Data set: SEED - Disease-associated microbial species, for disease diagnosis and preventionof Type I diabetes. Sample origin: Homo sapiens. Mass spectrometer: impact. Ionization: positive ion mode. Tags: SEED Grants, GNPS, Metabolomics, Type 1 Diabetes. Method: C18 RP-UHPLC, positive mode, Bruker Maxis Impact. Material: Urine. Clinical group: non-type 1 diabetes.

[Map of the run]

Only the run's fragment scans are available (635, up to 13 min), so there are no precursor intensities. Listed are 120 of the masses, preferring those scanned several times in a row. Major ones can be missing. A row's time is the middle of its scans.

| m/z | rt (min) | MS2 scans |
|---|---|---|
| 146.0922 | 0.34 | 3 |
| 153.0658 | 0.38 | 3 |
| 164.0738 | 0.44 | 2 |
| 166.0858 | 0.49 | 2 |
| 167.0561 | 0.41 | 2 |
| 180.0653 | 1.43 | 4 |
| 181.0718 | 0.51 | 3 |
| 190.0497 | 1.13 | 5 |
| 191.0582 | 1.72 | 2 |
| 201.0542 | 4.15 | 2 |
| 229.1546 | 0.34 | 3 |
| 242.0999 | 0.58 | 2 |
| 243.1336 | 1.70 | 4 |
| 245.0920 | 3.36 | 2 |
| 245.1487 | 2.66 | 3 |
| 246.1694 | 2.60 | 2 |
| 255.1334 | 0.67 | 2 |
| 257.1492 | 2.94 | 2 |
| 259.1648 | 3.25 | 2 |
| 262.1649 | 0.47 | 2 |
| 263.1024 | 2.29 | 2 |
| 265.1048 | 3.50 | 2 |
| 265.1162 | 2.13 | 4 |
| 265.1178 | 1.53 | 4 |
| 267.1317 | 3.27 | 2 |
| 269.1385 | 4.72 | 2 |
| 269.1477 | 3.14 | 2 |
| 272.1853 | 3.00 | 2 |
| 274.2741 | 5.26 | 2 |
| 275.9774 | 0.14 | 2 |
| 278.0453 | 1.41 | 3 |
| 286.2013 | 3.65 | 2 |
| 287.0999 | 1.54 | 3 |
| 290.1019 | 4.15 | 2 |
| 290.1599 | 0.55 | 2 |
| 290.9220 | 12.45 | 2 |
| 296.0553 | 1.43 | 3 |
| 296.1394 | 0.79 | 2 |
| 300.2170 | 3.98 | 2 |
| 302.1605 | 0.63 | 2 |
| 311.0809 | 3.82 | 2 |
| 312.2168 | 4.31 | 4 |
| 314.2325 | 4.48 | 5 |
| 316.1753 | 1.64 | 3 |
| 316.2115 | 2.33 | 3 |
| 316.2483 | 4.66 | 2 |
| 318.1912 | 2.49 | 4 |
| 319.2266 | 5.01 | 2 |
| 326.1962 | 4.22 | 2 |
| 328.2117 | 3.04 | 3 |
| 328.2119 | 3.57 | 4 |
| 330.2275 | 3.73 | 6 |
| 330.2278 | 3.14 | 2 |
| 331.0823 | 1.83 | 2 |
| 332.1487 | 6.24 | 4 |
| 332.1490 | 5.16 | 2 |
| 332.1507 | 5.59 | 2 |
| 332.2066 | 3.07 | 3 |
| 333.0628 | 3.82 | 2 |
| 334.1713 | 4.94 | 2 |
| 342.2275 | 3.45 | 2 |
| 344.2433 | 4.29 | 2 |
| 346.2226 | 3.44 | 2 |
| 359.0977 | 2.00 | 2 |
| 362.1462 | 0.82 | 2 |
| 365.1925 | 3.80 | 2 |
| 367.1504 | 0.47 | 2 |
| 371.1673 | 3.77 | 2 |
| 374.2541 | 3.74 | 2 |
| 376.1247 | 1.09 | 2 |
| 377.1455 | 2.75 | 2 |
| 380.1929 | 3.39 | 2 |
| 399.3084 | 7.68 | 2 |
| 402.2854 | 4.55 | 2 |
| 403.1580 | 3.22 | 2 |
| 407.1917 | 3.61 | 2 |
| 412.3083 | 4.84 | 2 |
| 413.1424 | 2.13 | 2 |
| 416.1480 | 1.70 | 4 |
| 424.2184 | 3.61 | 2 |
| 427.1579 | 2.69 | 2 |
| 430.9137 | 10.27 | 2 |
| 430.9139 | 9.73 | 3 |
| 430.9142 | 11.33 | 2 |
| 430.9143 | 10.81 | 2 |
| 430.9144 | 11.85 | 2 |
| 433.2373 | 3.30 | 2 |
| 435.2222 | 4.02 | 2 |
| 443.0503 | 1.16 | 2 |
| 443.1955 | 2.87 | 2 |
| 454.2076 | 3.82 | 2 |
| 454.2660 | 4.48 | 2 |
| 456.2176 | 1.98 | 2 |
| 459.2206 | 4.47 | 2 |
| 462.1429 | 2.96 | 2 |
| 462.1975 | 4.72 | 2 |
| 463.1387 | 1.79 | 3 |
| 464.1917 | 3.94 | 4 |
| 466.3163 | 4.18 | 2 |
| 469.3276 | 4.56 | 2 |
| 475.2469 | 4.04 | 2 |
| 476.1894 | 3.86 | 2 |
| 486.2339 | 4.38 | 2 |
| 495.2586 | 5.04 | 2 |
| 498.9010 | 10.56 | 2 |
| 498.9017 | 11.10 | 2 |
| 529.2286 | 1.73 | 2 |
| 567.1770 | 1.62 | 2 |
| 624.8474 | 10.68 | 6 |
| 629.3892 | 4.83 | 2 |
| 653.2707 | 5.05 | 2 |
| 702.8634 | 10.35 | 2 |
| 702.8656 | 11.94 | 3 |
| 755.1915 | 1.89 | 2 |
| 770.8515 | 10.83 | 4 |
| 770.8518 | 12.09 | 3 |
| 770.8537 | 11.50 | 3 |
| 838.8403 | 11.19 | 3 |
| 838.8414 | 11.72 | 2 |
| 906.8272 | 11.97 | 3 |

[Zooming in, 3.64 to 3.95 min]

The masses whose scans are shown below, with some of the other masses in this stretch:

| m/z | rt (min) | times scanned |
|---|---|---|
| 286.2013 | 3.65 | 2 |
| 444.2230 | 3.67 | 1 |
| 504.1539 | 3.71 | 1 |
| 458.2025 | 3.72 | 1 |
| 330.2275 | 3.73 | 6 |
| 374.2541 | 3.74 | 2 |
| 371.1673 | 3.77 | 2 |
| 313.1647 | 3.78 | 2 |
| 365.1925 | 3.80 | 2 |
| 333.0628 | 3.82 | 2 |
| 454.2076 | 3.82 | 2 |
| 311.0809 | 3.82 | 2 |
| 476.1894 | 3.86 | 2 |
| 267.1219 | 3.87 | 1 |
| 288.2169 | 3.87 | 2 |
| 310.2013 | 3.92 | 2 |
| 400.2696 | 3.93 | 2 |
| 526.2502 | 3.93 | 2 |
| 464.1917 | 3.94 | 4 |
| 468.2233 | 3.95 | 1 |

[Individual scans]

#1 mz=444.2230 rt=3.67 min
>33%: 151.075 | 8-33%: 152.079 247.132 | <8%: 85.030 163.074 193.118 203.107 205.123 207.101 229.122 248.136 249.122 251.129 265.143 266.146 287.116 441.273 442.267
Ion C21H34NO9+, likely [M+NH4]+ of C21H30O9; structure open.
Ranked candidates for C21H30O9 [M+NH4]+: gamma-CEHC Glc, Cc1c(OC2OC(CO)C(O)C(O)C2O)cc2c(c1C)OC(C)(CCC(=O)O)CC2, p=37%; something else, p=63%
Peak formulas, by exact mass: 265.143 C15H21O4+ (C6H13NO5 lost); 247.132 C15H19O3+ (C6H15NO6 lost); 151.075 C9H11O2+

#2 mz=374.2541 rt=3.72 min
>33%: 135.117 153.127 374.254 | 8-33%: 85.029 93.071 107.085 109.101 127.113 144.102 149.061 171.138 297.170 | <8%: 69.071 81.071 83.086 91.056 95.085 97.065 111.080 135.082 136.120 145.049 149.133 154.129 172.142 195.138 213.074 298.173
Ion C19H36NO6+, likely [M+H]+ of C19H35NO6; structure open.
Ranked candidates for C19H35NO6 [M+H]+: CCCCCC(O)C1CCC(CC(=O)OC(CC(=O)[O-])C[N+](C)(C)C)O1 (in silico), p=12%; something else, p=88%
Peak formulas, by exact mass: 374.254 C19H36NO6+ (precursor); 297.170 C16H25O5+; 171.138 C10H19O2+; 153.127 C10H17O+; 149.133 C11H17+; 145.049 C6H9O4+; 144.102 C7H14NO2+; 135.117 C10H15+; 127.113 C8H15O+; 111.080 C7H11O+; 109.101 C8H13+; 107.085 C8H11+; 97.065 C6H9O+; 95.085 C7H11+; 93.071 C7H9+; 85.029 C4H5O2+; 83.086 C6H11+; 81.071 C6H9+

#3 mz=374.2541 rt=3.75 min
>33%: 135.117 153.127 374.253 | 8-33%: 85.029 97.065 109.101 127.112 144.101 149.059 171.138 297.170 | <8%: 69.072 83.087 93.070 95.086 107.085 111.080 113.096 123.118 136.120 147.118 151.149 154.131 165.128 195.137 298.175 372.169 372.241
Ion C19H36NO6+, likely [M+H]+ of C19H35NO6; structure open.
Ranked candidates for C19H35NO6 [M+H]+: CCCCCC(O)C1CCC(CC(=O)OC(CC(=O)[O-])C[N+](C)(C)C)O1 (in silico), p=12%; something else, p=88%
Peak formulas, by exact mass: 374.253 C19H36NO6+ (precursor); 297.170 C16H25O5+; 195.137 C12H19O2+ (C7H17NO4 lost); 171.138 C10H19O2+; 165.128 C11H17O+; 153.127 C10H17O+; 149.059 C9H9O2+; 147.118 C11H15+; 144.101 C7H14NO2+; 135.117 C10H15+; 127.112 C8H15O+; 113.096 C7H13O+; 111.080 C7H11O+; 109.101 C8H13+; 107.085 C8H11+; 97.065 C6H9O+; 95.086 C7H11+; 93.070 C7H9+; 85.029 C4H5O2+

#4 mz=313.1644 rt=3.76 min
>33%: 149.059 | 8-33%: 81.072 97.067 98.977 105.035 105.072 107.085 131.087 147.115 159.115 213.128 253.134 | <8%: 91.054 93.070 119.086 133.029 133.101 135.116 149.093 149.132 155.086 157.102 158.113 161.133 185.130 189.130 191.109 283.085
Ion C16H25O6+, likely [M+H]+ of C16H24O6; structure open.
Peak formulas, by exact mass: 213.128 C15H17O+; 161.133 C12H17+ (C4H8O6 lost); 157.102 C12H13+; 155.086 C12H11+; 149.132 C11H17+ (C5H8O6 lost); 149.059 C9H9O2+ (C7H16O4 lost); 135.116 C10H15+ (C6H10O6 lost); 133.101 C10H13+ (C6H12O6 lost); 133.029 C8H5O2+; 119.086 C9H11+ (C7H14O6 lost); 107.085 C8H11+; 93.070 C7H9+; 91.054 C7H7+

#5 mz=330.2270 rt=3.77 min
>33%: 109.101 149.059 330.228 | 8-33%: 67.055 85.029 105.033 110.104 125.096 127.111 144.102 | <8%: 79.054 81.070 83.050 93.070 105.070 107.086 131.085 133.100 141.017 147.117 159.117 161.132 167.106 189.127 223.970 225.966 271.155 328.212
Composition C17H32NO5+; not identified further.
Peak formulas, by exact mass: 330.228 C17H32NO5+ (precursor); 161.132 C12H17+; 159.117 C12H15+; 149.059 C9H9O2+; 147.117 C11H15+; 144.102 C7H14NO2+ (C10H18O3 lost); 127.111 C8H15O+; 125.096 C8H13O+; 109.101 C8H13+; 107.086 C8H11+; 105.070 C8H9+; 105.033 C7H5O+; 93.070 C7H9+; 85.029 C4H5O2+; 81.070 C6H9+

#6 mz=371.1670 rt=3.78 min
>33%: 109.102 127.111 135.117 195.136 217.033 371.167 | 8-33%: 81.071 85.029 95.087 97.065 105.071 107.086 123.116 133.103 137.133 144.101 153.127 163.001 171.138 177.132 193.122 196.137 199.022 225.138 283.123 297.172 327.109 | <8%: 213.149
Ion C16H28NaO8+, likely [M+Na]+ of C16H28O8; structure open.
Peak formulas, by exact mass: 371.167 C16H28NaO8+ (precursor); 217.033 C6H10NaO7+ (C10H18O lost); 213.149 C12H21O3+ (C4H7NaO5 lost); 199.022 C6H8NaO6+ (C10H20O2 lost); 195.136 C10H20NaO2+ (C6H8O6 lost); 193.122 C12H17O2+; 171.138 C10H19O2+; 153.127 C10H17O+; 137.133 C10H17+; 135.117 C10H15+; 127.111 C8H15O+; 123.116 C9H15+; 109.102 C8H13+; 107.086 C8H11+; 97.065 C6H9O+; 85.029 C4H5O2+

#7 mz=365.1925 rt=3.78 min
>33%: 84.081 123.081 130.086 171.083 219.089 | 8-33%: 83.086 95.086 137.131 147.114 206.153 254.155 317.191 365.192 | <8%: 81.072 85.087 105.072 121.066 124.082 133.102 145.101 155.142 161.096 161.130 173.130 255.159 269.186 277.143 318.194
Ion C16H33N2O3S2+, likely [M+H]+ of C16H32N2O3S2; structure open.
Ranked candidates for C16H32N2O3S2 [M+H]+: CSCCC(CCCCC(=O)NCCCCC(N)C(=O)O)SC (in silico), p=18%; something else, p=82%
Peak formulas, by exact mass: 317.191 C15H29N2O3S+ (CH4S lost); 269.186 C14H25N2O3+; 219.089 C10H19OS2+ (C6H14N2O2 lost); 206.153 C13H20NO+; 171.083 C9H15OS+ (C7H18N2O2S lost); 161.096 C11H13O+; 155.142 C10H19O+; 145.101 C11H13+; 133.102 C10H13+; 130.086 C6H12NO2+; 123.081 C8H11O+; 95.086 C7H11+; 84.081 C5H10N+; 83.086 C6H11+

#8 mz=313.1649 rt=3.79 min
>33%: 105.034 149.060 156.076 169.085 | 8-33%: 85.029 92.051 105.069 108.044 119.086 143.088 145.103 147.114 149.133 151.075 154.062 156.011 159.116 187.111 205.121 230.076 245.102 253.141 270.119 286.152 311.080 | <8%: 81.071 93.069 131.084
Tentative composition C16H25O6+. A better scan would help confirm this.
Peak formulas, by exact mass: 245.102 C11H17O6+ (C5H8 lost); 205.121 C13H17O2+ (C3H8O4 lost); 187.111 C13H15O+; 169.085 C9H13O3+ (C7H12O3 lost); 159.116 C12H15+ (C4H10O6 lost); 151.075 C9H11O2+ (C7H14O4 lost); 149.133 C11H17+ (C5H8O6 lost); 149.060 C9H9O2+ (C7H16O4 lost); 119.086 C9H11+ (C7H14O6 lost); 105.069 C8H9+; 105.034 C7H5O+; 93.069 C7H9+; 85.029 C4H5O2+

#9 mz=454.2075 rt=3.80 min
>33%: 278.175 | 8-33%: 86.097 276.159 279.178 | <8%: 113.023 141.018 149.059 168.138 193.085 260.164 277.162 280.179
Ion C22H32NO9+, likely [M+H]+ of C22H31NO9; structure open. Likely class: Organooxygen compounds.
Ranked candidates for C22H31NO9 [M+H]+: O=C(O)C1OC(Oc2cc(CCCCC(=O)N3CCCCC3)ccc2O)C(O)C(O)C1O (in silico), p=12%; O=C(O)C1OC(Oc2ccc(CCCCC(=O)N3CCCCC3)cc2O)C(O)C(O)C1O (in silico), p=10%; something else, p=78%
Peak formulas, by exact mass: 278.175 C16H24NO3+ (C6H8O6 lost); 276.159 C16H22NO3+ (C6H10O6 lost); 168.138 C10H18NO+; 141.018 C6H5O4+; 86.097 C5H12N+

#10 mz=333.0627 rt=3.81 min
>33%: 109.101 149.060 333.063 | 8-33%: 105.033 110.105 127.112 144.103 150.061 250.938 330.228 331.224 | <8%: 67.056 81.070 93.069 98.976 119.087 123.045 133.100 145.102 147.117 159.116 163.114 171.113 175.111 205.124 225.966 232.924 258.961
[M+Na]+ of C12H14N4O4S, probably Sulfadimethoxine, COc1cc(NS(=O)(=O)c2ccc(N)cc2)nc(OC)n1. Likely class: Benzene and substituted derivatives. This ion alone may not settle the call.
Peak formulas, by exact mass: 333.063 C12H14N4NaO4S+ (precursor); 149.060 C9H9O2+ (C3H5N4NaO2S lost); 133.100 C10H13+ (C2HN4NaO4S lost); 109.101 C8H13+; 105.033 C7H5O+; 93.069 C7H9+; 81.070 C6H9+

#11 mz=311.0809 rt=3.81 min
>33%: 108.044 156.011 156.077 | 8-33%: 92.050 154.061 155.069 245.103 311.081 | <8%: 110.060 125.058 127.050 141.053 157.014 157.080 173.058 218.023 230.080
Appears at about the same time as scan 10, and together they fit one molecule, C12H14N4O4S, as [M+Na]+ there and [M+H]+ here. [M+H]+ of C12H14N4O4S, probably Sulfadimethoxine, COc1cc(NS(=O)(=O)c2ccc(N)cc2)nc(OC)n1. Likely class: Benzene and substituted derivatives.
Ranked candidates for C12H14N4O4S [M+H]+: Sulfadimethoxine, COc1cc(NS(=O)(=O)c2ccc(N)cc2)nc(OC)n1, p=79%; sulphamoprine, COc1cc(OC)nc(NS(=O)(=O)c2ccc(N)cc2)n1, p=9%; Sulfadoxine, COc1ncnc(NS(=O)(=O)c2ccc(N)cc2)c1OC, p=5%; something else, p=7%
Peak formulas, by exact mass: 311.081 C12H15N4O4S+ (precursor); 245.103 C12H13N4O2+ (H2O2S lost); 218.023 C6H8N3O4S+ (C6H7N lost); 156.077 C6H10N3O2+ (C6H5NO2S lost); 156.011 C6H6NO2S+ (C6H9N3O2 lost); 154.061 C6H8N3O2+ (C6H7NO2S lost); 127.050 C5H7N2O2+ (C7H8N2O2S lost); 108.044 C6H6NO+; 92.050 C6H6N+

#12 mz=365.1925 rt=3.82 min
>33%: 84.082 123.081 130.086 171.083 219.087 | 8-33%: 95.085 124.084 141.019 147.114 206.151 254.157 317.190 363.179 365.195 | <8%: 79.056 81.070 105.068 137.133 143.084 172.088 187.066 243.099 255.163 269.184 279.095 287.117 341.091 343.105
Ion C16H33N2O3S2+, likely [M+H]+ of C16H32N2O3S2; structure open.
Ranked candidates for C16H32N2O3S2 [M+H]+: CSCCC(CCCCC(=O)NCCCCC(N)C(=O)O)SC (in silico), p=18%; something else, p=82%
Peak formulas, by exact mass: 365.195 C16H33N2O3S2+ (precursor); 317.190 C15H29N2O3S+ (CH4S lost); 269.184 C14H25N2O3+; 254.157 C14H24NOS+; 219.087 C10H19OS2+ (C6H14N2O2 lost); 171.083 C9H15OS+ (C7H18N2O2S lost); 137.133 C10H17+; 130.086 C6H12NO2+; 123.081 C8H11O+; 95.085 C7H11+; 84.082 C5H10N+; 81.070 C6H9+

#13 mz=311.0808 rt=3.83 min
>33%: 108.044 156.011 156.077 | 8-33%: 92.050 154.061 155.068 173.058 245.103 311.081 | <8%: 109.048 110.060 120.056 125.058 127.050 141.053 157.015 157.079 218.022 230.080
Comes out with scan 10, and the two masses fit one molecule, C12H14N4O4S, as [M+Na]+ there and [M+H]+ here. [M+H]+ of C12H14N4O4S, probably Sulfadimethoxine, COc1cc(NS(=O)(=O)c2ccc(N)cc2)nc(OC)n1. Likely class: Benzene and substituted derivatives.
Ranked candidates for C12H14N4O4S [M+H]+: Sulfadimethoxine, COc1cc(NS(=O)(=O)c2ccc(N)cc2)nc(OC)n1, p=79%; sulphamoprine, COc1cc(OC)nc(NS(=O)(=O)c2ccc(N)cc2)n1, p=9%; Sulfadoxine, COc1ncnc(NS(=O)(=O)c2ccc(N)cc2)c1OC, p=5%; something else, p=7%
Peak formulas, by exact mass: 311.081 C12H15N4O4S+ (precursor); 245.103 C12H13N4O2+ (H2O2S lost); 218.022 C6H8N3O4S+ (C6H7N lost); 156.077 C6H10N3O2+ (C6H5NO2S lost); 156.011 C6H6NO2S+ (C6H9N3O2 lost); 154.061 C6H8N3O2+ (C6H7NO2S lost); 108.044 C6H6NO+; 92.050 C6H6N+

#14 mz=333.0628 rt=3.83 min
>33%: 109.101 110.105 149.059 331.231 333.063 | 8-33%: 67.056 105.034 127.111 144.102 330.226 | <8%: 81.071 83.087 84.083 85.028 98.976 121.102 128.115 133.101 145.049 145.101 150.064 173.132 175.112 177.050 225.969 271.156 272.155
[M+Na]+ of C12H14N4O4S, probably Sulfadimethoxine, COc1cc(NS(=O)(=O)c2ccc(N)cc2)nc(OC)n1. Likely class: Benzene and substituted derivatives. This ion alone may not settle the call.
Peak formulas, by exact mass: 333.063 C12H14N4NaO4S+ (precursor); 149.059 C9H9O2+ (C3H5N4NaO2S lost); 109.101 C8H13+; 105.034 C7H5O+; 85.028 C4H5O2+

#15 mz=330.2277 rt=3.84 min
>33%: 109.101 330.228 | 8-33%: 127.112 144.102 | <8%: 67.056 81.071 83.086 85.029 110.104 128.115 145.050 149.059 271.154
Ion C17H32NO5+, likely [M+H]+ of C17H31NO5; structure open.
Peak formulas, by exact mass: 330.228 C17H32NO5+ (precursor); 271.154 C14H23O5+ (C3H9N lost); 149.059 C9H9O2+; 144.102 C7H14NO2+ (C10H18O3 lost); 127.112 C8H15O+; 109.101 C8H13+; 85.029 C4H5O2+

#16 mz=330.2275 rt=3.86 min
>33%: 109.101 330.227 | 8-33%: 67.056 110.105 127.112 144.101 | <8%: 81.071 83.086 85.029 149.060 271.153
Ion C17H32NO5+, likely [M+H]+ of C17H31NO5; structure open.
Peak formulas, by exact mass: 330.227 C17H32NO5+ (precursor); 149.060 C9H9O2+; 144.101 C7H14NO2+ (C10H18O3 lost); 127.112 C8H15O+; 109.101 C8H13+; 85.029 C4H5O2+

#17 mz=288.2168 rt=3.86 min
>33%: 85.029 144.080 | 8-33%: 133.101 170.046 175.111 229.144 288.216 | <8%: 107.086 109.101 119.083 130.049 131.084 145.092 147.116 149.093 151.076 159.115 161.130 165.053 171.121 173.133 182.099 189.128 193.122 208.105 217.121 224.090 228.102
Composition C15H30NO4+; not identified further. Likely class: Fatty Acyls.
Peak formulas, by exact mass: 288.216 C15H30NO4+ (precursor); 229.144 C12H21O4+ (C3H9N lost); 193.122 C12H17O2+; 189.128 C13H17O+; 175.111 C12H15O+; 173.133 C13H17+; 151.076 C9H11O2+; 147.116 C11H15+; 144.080 C10H10N+; 133.101 C10H13+; 109.101 C8H13+ (C7H17NO4 lost); 107.086 C8H11+; 85.029 C4H5O2+

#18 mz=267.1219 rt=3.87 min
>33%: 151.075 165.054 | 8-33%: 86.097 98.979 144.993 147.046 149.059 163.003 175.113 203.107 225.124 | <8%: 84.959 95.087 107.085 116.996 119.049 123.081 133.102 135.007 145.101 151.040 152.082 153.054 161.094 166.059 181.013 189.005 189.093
Ion C14H19O5+, likely [M+H]+ of C14H18O5; structure open.
Peak formulas, by exact mass: 203.107 C13H15O2+ (CH2O2 + H2O lost); 181.013 C8H5O5+ (C6H14 lost); 165.054 C9H9O3+ (C5H10O2 lost); 153.054 C8H9O3+ (C6H10O2 lost); 151.075 C9H11O2+ (C5H8O3 lost); 149.059 C9H9O2+ (C5H10O3 lost); 145.101 C11H13+ (C3H6O5 lost); 123.081 C8H11O+ (C6H8O4 lost); 119.049 C8H7O+ (C6H12O4 lost); 107.085 C8H11+ (C6H8O5 lost)

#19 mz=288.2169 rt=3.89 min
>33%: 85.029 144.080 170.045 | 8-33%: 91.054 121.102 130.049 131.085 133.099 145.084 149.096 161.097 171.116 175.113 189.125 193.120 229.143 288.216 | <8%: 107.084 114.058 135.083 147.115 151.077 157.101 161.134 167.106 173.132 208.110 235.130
Tentative composition C15H30NO4+. Likely class: Fatty Acyls.
Peak formulas, by exact mass: 288.216 C15H30NO4+ (precursor); 229.143 C12H21O4+ (C3H9N lost); 175.113 C12H15O+; 173.132 C13H17+; 171.116 C13H15+; 157.101 C12H13+; 149.096 C10H13O+; 131.085 C10H11+; 130.049 C5H8NO3+ (C10H22O lost); 91.054 C7H7+; 85.029 C4H5O2+

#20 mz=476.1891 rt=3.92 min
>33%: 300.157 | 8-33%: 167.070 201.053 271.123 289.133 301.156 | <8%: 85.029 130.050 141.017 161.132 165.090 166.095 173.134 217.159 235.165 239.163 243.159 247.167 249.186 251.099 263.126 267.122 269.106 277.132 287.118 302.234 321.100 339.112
Comes out with scan 9, and together they fit one molecule, C22H31NO9, as [M+H]+ there and [M+Na]+ here. The ion is then C22H31NNaO9+.
Peak formulas, by exact mass: 300.157 C16H23NNaO3+ (C6H8O6 lost); 243.159 C13H23O4+; 217.159 C15H21O+; 167.070 C9H11O3+; 165.090 C10H13O2+; 161.132 C12H17+; 85.029 C4H5O2+

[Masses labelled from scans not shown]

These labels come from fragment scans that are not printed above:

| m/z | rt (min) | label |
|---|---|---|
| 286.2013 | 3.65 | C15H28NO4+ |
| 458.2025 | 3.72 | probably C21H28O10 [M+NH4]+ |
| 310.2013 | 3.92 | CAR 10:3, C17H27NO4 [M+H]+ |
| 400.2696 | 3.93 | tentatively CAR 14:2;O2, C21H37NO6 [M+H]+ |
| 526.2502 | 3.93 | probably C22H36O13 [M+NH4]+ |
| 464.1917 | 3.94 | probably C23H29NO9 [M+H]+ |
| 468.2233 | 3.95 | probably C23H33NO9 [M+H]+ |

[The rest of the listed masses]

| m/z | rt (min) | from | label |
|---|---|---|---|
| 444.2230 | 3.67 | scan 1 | probably C21H30O9 [M+NH4]+ |
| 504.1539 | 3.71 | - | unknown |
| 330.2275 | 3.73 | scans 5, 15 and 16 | probably C17H31NO5 [M+H]+ |
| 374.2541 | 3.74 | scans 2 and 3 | probably C19H35NO6 [M+H]+ |
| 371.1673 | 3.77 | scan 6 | probably C16H28O8 [M+Na]+ |
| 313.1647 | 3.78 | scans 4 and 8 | probably C16H24O6 [M+H]+ |
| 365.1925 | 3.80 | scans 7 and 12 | probably C16H32N2O3S2 [M+H]+ |
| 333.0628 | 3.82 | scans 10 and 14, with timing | probably [M+Na]+ of the molecule that gives 311.0809 (likely Sulfadimethoxine), often an added standard |
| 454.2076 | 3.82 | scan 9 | probably C22H31NO9 [M+H]+ |
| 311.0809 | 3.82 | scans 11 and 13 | likely Sulfadimethoxine, C12H14N4O4S [M+H]+, often an added standard |
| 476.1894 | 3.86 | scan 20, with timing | probably [M+Na]+ of the molecule that gives 454.2076 (C22H31NO9) |
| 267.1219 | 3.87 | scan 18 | probably C14H18O5 [M+H]+ |
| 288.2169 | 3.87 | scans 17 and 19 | C15H30NO4+ |

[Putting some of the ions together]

- At 3.82 min, 2 masses probably come from one molecule, C22H31NO9: 454.2076 [M+H]+ and 476.1894 [M+Na]+.
- At 3.82 min, 2 masses probably come from one molecule, likely Sulfadimethoxine (C12H14N4O4S), often an added standard: 311.0809 [M+H]+ and 333.0628 [M+Na]+.